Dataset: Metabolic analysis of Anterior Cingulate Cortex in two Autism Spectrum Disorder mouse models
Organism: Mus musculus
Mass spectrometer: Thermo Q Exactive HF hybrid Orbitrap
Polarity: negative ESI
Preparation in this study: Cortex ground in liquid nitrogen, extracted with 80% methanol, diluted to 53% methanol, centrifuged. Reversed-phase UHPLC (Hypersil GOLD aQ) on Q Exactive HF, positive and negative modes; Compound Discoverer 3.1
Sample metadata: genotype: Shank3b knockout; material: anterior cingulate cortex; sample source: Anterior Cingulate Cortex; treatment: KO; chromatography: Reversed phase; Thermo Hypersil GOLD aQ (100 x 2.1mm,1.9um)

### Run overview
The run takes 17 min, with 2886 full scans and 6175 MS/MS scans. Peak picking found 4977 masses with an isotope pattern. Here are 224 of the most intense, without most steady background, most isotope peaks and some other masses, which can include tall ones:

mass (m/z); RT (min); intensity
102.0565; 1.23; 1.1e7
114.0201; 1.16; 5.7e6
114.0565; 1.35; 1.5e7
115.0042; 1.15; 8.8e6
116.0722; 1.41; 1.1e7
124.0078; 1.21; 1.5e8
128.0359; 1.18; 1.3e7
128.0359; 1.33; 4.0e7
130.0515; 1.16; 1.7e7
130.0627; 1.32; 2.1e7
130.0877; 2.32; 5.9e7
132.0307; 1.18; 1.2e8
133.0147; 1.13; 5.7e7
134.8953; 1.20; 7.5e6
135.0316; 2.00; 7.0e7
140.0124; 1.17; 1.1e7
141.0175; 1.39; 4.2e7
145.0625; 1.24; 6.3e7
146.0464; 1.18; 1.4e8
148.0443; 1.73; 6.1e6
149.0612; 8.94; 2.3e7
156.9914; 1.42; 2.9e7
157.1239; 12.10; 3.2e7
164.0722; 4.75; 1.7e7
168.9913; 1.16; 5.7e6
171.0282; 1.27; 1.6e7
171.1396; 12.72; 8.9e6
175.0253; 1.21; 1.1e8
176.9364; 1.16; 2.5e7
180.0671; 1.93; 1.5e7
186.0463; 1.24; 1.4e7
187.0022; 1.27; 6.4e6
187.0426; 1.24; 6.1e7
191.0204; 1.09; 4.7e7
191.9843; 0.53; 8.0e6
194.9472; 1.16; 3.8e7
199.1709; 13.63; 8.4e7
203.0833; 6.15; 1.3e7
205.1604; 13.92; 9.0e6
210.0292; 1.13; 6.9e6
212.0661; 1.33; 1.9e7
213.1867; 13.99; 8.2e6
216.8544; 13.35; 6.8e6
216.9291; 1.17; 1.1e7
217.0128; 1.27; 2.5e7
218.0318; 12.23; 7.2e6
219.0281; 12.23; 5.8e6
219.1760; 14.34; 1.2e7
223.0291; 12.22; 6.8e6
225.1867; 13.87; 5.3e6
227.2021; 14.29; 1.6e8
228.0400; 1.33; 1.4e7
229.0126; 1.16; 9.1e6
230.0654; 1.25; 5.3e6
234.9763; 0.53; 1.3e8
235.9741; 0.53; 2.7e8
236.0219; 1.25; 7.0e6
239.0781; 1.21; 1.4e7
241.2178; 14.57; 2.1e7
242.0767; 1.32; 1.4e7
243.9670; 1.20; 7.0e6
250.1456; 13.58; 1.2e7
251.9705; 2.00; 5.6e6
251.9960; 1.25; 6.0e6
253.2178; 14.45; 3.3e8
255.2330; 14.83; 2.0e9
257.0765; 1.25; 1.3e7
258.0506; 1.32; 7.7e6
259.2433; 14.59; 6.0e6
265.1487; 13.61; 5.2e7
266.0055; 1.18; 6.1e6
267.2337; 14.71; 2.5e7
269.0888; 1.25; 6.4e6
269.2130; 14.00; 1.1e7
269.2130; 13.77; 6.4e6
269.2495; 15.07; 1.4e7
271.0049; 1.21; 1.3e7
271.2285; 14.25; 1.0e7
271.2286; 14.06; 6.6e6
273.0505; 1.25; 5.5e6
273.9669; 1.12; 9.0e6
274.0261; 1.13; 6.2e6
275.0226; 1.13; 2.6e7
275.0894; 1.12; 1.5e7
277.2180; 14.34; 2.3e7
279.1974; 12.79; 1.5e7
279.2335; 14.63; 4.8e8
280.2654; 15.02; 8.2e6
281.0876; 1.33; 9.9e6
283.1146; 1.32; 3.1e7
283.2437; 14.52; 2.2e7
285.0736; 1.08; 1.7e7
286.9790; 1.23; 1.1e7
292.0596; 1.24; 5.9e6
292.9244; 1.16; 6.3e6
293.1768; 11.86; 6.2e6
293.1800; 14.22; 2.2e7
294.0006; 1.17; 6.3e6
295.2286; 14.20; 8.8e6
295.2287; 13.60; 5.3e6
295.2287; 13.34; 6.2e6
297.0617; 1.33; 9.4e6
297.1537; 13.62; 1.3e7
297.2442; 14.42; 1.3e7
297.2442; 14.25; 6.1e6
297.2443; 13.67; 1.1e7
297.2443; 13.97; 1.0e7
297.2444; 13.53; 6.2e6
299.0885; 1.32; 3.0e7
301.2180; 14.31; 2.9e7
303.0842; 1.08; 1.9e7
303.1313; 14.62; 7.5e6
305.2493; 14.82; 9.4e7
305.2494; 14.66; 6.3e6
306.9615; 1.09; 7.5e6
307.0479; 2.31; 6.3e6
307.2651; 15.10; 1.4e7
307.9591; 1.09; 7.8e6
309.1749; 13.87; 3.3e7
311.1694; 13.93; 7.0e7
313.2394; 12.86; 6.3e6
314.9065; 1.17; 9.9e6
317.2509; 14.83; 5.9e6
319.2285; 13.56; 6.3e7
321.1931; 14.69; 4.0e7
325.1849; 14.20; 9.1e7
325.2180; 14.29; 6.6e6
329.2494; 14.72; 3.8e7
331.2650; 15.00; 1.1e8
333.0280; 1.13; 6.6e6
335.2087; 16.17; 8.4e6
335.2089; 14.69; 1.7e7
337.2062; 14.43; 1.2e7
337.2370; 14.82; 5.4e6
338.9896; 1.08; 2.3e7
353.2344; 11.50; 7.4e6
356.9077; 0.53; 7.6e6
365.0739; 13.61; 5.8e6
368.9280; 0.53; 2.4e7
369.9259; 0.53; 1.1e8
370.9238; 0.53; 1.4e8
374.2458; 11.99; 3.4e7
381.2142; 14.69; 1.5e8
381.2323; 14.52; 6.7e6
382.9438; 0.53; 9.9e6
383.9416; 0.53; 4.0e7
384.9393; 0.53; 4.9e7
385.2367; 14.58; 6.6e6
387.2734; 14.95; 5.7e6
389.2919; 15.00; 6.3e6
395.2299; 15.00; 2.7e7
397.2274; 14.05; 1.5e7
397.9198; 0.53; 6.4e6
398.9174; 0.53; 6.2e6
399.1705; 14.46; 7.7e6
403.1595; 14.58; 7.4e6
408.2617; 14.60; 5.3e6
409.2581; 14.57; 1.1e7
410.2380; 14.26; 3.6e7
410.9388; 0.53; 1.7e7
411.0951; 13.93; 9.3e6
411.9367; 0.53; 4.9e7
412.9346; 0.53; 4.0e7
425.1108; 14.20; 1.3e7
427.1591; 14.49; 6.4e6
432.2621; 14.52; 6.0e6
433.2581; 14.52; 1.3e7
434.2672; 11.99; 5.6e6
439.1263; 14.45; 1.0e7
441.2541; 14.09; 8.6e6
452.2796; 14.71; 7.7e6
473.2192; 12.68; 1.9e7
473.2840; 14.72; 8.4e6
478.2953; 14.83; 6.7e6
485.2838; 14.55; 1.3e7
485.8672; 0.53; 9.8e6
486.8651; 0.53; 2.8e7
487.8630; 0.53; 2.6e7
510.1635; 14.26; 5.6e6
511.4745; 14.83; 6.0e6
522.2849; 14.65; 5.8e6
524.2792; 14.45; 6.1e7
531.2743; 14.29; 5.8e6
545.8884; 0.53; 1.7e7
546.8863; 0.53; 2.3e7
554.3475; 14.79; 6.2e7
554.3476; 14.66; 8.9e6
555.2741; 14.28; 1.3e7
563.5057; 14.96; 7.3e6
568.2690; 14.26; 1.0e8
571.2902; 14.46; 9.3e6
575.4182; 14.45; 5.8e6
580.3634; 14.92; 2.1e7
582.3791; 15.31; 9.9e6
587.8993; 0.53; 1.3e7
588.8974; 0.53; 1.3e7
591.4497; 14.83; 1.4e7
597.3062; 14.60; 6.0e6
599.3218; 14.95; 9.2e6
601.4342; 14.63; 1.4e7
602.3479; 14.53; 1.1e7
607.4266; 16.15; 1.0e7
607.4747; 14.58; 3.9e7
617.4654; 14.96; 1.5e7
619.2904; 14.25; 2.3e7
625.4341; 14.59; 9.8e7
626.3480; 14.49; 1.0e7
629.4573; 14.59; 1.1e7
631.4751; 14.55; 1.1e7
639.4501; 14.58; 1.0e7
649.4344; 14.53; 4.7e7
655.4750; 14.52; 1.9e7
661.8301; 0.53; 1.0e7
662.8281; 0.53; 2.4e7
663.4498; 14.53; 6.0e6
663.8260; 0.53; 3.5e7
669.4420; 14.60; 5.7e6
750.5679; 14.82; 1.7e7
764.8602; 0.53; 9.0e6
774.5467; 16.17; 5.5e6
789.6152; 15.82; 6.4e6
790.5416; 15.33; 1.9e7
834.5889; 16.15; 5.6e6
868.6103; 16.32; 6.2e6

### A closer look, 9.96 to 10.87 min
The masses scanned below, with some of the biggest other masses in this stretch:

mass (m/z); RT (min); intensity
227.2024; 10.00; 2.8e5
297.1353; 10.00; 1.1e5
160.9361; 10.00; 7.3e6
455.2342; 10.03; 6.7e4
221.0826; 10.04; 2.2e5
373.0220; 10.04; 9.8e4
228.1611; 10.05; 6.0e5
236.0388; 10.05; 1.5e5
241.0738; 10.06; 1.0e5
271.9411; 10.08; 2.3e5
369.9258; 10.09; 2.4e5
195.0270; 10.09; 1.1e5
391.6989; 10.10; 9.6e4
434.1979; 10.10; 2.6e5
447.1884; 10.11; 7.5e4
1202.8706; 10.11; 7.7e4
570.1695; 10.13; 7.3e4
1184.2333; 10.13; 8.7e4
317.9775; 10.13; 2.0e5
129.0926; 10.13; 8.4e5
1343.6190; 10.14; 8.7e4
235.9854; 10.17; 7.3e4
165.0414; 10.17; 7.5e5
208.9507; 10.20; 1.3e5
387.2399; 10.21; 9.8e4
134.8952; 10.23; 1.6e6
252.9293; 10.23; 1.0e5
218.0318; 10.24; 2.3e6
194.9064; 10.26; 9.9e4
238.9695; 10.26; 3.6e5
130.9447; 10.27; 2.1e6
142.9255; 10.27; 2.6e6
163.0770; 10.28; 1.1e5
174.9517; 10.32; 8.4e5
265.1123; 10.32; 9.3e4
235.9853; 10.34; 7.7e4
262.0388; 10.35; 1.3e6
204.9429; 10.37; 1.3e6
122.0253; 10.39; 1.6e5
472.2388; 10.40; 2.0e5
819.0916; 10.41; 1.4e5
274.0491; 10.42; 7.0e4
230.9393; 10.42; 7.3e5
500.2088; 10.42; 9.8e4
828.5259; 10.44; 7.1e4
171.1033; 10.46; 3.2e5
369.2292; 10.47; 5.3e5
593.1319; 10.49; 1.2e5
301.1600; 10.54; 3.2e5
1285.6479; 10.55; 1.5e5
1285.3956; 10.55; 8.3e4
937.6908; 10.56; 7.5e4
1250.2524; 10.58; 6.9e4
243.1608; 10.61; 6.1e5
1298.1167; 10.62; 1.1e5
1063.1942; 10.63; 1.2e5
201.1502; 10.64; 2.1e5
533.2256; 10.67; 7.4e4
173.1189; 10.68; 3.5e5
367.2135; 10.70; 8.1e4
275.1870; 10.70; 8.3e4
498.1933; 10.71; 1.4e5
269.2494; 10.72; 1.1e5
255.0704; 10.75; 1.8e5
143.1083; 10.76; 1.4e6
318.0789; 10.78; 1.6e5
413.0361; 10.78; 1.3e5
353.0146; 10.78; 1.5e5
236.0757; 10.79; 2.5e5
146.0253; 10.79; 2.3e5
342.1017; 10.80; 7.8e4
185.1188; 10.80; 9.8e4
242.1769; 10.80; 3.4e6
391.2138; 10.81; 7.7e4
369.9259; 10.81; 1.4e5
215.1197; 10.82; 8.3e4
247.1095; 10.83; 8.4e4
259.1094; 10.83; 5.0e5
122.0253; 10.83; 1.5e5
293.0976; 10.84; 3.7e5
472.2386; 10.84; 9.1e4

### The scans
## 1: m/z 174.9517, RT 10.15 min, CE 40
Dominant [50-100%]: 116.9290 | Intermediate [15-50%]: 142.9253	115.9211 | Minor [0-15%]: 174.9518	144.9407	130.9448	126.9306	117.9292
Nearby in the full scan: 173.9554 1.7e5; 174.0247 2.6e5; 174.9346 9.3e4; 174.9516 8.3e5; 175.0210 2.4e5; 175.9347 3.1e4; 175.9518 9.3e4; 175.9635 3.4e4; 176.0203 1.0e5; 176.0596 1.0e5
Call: Likely inorganic or metal-containing ion.

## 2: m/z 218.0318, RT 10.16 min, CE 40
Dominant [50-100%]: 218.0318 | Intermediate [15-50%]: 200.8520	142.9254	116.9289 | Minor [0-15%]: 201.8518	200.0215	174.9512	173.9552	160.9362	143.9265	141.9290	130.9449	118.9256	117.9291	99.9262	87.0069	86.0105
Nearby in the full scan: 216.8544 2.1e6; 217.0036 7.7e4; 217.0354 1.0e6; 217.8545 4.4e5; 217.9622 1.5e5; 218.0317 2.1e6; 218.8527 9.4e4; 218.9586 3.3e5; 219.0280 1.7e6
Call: Likely inorganic or metal-containing ion.

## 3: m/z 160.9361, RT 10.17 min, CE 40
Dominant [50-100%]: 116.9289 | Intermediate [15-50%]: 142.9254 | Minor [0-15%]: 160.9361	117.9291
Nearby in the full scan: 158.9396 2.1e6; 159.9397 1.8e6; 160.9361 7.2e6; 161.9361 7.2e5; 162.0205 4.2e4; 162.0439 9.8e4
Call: Likely inorganic or metal-containing ion.

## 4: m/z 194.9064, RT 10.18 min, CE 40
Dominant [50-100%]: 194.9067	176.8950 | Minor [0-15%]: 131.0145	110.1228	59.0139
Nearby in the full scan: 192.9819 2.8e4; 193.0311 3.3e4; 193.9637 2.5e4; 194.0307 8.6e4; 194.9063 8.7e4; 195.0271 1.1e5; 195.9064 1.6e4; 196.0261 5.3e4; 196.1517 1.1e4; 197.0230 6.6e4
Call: Likely inorganic or metal-containing ion. This scan alone may not settle the call. The spectrum may be mixed.

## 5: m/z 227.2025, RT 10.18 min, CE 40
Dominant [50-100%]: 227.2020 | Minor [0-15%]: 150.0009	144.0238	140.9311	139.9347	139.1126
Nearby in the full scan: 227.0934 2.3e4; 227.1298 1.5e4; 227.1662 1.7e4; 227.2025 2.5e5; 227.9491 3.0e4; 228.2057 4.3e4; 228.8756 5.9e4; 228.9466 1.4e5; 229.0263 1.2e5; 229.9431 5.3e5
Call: Likely formula C14H28O2 ([M-H]-, ion C14H27O2-).

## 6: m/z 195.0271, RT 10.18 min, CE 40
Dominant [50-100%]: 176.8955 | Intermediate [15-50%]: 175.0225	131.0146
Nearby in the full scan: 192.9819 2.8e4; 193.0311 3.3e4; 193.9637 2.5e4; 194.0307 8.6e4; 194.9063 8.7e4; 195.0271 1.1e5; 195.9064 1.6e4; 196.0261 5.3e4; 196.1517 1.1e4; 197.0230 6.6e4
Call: Likely inorganic or metal-containing ion. This scan alone may not settle the call.

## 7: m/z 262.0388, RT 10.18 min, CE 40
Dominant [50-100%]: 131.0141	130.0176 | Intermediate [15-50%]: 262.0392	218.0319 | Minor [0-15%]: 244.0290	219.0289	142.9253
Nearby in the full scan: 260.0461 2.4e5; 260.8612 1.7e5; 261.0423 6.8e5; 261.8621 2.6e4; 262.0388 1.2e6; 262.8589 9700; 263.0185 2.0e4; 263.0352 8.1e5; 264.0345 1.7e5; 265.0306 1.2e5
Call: Likely metal adduct ion.

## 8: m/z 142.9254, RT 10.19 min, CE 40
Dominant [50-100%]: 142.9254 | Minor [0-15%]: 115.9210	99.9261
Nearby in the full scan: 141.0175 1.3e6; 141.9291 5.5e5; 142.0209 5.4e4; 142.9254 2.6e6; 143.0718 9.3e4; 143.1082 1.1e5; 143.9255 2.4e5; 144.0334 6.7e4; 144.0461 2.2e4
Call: Best ion formula, uncertain: C3BrN2-.

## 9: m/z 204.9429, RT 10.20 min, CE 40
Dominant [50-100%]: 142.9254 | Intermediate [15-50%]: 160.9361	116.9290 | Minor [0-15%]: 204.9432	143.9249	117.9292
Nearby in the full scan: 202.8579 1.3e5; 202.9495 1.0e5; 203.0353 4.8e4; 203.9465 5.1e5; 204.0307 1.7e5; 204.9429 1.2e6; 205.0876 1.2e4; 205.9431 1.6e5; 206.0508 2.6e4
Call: Likely inorganic or metal-containing ion.

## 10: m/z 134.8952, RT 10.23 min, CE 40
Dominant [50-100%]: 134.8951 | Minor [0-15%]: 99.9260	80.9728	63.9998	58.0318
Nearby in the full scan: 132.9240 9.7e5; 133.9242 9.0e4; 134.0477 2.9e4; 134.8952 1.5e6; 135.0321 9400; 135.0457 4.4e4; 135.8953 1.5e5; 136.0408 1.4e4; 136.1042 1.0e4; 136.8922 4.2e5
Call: Likely inorganic or metal-containing ion.

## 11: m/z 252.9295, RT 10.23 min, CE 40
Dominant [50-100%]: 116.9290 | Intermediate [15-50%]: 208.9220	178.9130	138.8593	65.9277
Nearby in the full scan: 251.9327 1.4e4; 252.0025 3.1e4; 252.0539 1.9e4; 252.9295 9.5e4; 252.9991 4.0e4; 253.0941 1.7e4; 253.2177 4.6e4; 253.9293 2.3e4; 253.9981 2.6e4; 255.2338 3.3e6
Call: Likely inorganic or metal-containing ion. The spectrum may be mixed.

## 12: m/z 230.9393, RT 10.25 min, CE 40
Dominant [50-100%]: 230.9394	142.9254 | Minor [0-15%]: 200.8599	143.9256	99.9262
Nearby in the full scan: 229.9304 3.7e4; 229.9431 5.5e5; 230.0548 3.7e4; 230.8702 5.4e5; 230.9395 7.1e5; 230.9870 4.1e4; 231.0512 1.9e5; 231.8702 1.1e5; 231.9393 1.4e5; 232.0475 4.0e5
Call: Likely inorganic or metal-containing ion. The spectrum may be mixed.

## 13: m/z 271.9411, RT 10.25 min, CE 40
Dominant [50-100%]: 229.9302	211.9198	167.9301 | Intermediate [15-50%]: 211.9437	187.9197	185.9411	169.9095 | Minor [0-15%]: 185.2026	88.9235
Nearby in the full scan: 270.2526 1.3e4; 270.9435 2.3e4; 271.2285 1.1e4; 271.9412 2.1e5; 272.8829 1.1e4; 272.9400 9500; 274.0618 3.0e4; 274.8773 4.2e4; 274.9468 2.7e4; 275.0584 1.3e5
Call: Likely inorganic or metal-containing ion.

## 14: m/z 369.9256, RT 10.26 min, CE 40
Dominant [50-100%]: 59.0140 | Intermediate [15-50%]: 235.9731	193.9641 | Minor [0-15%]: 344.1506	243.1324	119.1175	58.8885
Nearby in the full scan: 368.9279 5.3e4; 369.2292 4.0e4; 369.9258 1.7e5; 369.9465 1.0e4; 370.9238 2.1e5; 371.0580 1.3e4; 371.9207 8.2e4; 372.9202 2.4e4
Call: Likely inorganic or metal-containing ion.

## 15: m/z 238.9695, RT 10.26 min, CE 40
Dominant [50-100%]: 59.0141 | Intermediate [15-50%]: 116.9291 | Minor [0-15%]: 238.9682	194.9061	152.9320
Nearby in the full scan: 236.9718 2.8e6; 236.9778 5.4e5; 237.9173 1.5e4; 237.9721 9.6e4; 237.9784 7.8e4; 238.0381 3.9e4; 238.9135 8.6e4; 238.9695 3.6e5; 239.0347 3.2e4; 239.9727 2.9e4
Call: Candidate ion formulas, none certain: C6H7O6S2- 0.41. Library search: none.

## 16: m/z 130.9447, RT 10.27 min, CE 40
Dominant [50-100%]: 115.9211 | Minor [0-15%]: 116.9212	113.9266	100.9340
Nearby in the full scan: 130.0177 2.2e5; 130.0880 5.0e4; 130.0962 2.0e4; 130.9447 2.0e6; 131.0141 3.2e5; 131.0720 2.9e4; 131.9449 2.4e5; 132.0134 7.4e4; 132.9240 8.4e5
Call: Likely inorganic or metal-containing ion.

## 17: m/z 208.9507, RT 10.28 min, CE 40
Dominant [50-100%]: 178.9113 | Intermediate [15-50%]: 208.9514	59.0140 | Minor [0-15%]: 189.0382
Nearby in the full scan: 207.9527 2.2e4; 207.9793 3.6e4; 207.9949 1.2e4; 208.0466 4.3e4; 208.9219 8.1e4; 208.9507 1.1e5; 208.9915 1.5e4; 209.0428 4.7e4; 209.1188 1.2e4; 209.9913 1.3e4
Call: Likely inorganic or metal-containing ion. This scan alone may not settle the call. The spectrum may be mixed.

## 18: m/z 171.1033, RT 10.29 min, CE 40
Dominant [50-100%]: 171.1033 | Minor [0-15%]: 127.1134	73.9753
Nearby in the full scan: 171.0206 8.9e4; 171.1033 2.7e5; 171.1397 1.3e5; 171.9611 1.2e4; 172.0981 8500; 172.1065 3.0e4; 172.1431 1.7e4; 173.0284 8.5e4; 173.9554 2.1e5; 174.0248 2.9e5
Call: The ion is C9H15O3-. This scan alone may not settle the call.
Fragment ions: 127.1134 = C8H15O- | 171.1033 = C9H15O3- (precursor)

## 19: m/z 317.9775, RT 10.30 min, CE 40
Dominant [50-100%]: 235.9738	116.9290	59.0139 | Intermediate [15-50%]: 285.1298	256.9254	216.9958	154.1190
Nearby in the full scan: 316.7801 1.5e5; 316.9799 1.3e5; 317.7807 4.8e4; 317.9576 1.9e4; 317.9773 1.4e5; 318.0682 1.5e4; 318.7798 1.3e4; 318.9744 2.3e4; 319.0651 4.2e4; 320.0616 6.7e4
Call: Likely salt cluster ion: C6H11NO8PNaK-.

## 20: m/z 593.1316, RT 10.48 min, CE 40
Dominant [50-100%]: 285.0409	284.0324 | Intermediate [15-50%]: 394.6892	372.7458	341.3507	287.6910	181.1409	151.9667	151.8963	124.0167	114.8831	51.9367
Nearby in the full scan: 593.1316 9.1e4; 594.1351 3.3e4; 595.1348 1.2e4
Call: The ion is C30H25O13-. Some main peaks are unassigned, so the spectrum may be mixed.

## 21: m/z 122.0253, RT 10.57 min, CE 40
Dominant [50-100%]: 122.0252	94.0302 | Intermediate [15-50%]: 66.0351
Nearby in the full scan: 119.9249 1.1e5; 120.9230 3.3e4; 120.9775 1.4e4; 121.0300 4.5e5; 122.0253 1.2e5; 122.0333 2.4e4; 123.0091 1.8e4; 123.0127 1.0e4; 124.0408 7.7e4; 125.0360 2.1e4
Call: Likely formula C6H5NO2 ([M-H]-, ion C6H4NO2-).
Candidates for C6H5NO2 [M-H]-, with the chance of each: 1H-pyrrole-2,5-dicarbaldehyde, O=Cc1ccc(C=O)[nH]1 0.08 | 1H-pyrrole-2,4-dicarbaldehyde, O=Cc1c[nH]c(C=O)c1 0.05 | other 0.87
Fragment ions: 66.0351 = C4H4N- | 94.0302 = C5H4NO- | 122.0252 = C6H4NO2- (precursor)

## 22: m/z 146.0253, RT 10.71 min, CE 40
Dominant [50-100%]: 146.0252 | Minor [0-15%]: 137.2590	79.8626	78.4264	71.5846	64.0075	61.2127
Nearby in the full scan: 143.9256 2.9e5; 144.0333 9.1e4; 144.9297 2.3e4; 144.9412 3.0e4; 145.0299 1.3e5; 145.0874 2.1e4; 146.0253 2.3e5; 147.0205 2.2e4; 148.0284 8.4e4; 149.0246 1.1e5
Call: Best ion formula, uncertain: C8H4NO2-. This scan alone may not settle the call.

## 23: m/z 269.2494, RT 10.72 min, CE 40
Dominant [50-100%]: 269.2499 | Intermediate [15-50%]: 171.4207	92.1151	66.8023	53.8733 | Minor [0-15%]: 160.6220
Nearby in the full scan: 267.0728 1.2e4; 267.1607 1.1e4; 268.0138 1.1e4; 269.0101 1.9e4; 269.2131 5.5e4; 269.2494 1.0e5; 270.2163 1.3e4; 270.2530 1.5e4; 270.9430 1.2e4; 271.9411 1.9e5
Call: Best ion formula, uncertain: C17H33O2-. This scan alone may not settle the call.

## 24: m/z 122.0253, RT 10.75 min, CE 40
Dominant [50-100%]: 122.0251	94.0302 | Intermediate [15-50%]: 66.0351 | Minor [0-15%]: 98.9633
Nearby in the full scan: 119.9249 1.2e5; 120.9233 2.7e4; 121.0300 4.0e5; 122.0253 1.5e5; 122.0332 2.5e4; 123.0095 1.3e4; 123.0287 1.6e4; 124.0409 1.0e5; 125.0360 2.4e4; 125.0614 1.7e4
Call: Likely formula C6H5NO2 ([M-H]-, ion C6H4NO2-).
Candidates for C6H5NO2 [M-H]-, with the chance of each: 3-Hydroxyisonicotinaldehyde, O=Cc1ccncc1O 0.07 | 2-methylpyridine-3,4-dione, CC1=NC=CC(=O)C1=O 0.04 | other 0.89
Fragment ions: 66.0351 = C4H4N- | 94.0302 = C5H4NO- | 122.0251 = C6H4NO2- (precursor)

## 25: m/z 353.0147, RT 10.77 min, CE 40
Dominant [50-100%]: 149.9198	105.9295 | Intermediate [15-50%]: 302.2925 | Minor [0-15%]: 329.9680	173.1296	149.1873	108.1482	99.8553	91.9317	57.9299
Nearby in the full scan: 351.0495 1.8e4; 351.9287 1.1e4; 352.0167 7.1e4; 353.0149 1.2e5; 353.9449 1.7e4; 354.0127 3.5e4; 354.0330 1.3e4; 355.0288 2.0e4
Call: Likely inorganic or metal-containing ion.

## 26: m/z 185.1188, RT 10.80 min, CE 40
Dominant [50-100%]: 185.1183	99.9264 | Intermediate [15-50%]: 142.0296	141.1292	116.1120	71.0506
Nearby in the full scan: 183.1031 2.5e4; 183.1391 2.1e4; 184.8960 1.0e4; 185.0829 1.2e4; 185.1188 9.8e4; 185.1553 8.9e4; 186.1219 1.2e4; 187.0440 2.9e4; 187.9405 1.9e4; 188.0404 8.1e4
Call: Likely formula C10H18O3 ([M-H]-, ion C10H17O3-). The spectrum may be mixed.

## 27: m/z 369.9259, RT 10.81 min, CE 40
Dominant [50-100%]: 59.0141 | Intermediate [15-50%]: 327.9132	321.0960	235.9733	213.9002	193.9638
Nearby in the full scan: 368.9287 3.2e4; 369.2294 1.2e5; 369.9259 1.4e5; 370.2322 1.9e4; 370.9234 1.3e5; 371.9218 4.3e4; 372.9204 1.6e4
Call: Likely inorganic or metal-containing ion. The spectrum may be mixed.

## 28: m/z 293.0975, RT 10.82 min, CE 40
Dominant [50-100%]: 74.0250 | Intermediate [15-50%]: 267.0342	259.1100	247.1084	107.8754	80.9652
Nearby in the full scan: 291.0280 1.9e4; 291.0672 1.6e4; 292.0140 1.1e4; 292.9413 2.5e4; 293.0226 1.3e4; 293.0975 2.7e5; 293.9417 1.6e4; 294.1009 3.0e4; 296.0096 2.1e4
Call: Neutral losses: H2S to 259.1100. Candidate ion formulas, none certain: C14H17N2O3S- 0.64. If right, neutral C14H18N2O3S, [M-H]-. If C14H17N2O3S-: fragment formulas: 259.1100 C14H15N2O3-, 80.9652 HO3S-, 74.0250 C2H4NO2-. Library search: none.

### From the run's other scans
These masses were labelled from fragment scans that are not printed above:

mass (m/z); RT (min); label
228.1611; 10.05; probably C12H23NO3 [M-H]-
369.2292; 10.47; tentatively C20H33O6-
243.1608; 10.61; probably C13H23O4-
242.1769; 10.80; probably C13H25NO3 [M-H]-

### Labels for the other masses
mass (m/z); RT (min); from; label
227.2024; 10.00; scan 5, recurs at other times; probably C14H28O2 [M-H]- (perhaps background, or a peak's tail)
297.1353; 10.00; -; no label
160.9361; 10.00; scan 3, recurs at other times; probably an inorganic or metal-containing ion (perhaps background, or a peak's tail)
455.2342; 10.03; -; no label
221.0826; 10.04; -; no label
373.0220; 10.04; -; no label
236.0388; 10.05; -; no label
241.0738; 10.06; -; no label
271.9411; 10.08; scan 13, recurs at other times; probably an inorganic or metal-containing ion (perhaps background, or a peak's tail)
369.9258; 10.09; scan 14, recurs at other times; probably an inorganic or metal-containing ion (perhaps background, or a peak's tail)
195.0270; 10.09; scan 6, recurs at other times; probably an inorganic or metal-containing ion (perhaps background, or a peak's tail)
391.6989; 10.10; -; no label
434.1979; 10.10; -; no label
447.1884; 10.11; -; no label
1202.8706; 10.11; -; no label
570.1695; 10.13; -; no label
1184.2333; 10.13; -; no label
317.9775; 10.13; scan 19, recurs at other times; probably a salt cluster ion (perhaps background, or a peak's tail)
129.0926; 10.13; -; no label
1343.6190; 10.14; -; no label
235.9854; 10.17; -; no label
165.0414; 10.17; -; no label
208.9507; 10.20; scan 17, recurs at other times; probably an inorganic or metal-containing ion (perhaps background, or a peak's tail)
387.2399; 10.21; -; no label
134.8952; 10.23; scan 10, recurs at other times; probably an inorganic or metal-containing ion (perhaps background, or a peak's tail)
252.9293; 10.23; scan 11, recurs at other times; probably an inorganic or metal-containing ion (perhaps background, or a peak's tail)
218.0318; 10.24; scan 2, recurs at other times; probably an inorganic or metal-containing ion (perhaps background, or a peak's tail)
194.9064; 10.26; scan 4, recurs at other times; probably an inorganic or metal-containing ion (perhaps background, or a peak's tail)
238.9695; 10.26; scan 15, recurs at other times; no label (perhaps background, or a peak's tail)
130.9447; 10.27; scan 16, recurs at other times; probably an inorganic or metal-containing ion (perhaps background, or a peak's tail)
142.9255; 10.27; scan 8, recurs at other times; tentatively C3BrN2- (perhaps background, or a peak's tail)
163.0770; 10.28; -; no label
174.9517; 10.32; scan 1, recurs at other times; probably an inorganic or metal-containing ion (perhaps background, or a peak's tail)
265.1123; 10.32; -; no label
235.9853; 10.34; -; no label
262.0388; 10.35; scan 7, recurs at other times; probably a metal adduct ion (perhaps background, or a peak's tail)
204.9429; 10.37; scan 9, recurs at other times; probably an inorganic or metal-containing ion (perhaps background, or a peak's tail)
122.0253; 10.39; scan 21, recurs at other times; probably C6H5NO2 [M-H]- (perhaps background, or a peak's tail)
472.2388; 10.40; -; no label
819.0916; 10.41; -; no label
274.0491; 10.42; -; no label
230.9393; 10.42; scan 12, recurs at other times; probably an inorganic or metal-containing ion (perhaps background, or a peak's tail)
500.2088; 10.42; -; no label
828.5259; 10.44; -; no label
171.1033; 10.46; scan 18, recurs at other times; probably C9H15O3- (perhaps background, or a peak's tail)
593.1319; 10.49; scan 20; probably C30H25O13- (the spectrum may be mixed)
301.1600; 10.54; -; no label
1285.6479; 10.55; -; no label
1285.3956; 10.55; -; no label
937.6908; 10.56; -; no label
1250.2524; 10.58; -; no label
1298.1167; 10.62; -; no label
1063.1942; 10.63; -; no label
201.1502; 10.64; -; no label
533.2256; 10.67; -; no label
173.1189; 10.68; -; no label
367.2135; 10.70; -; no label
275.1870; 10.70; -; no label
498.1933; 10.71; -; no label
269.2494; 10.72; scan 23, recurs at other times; tentatively C17H33O2- (perhaps background, or a peak's tail)
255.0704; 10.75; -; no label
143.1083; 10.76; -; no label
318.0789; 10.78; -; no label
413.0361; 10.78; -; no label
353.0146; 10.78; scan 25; probably an inorganic or metal-containing ion
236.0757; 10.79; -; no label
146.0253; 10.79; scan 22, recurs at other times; tentatively C8H4NO2- (perhaps background, or a peak's tail)
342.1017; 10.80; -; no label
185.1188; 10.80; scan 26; probably C10H18O3 [M-H]- (the spectrum may be mixed)
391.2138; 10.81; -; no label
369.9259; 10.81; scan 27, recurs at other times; probably an inorganic or metal-containing ion (perhaps background, or a peak's tail)
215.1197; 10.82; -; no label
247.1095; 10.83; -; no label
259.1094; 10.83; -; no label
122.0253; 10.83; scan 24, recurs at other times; probably C6H5NO2 [M-H]- (perhaps background, or a peak's tail)
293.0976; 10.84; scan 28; no label
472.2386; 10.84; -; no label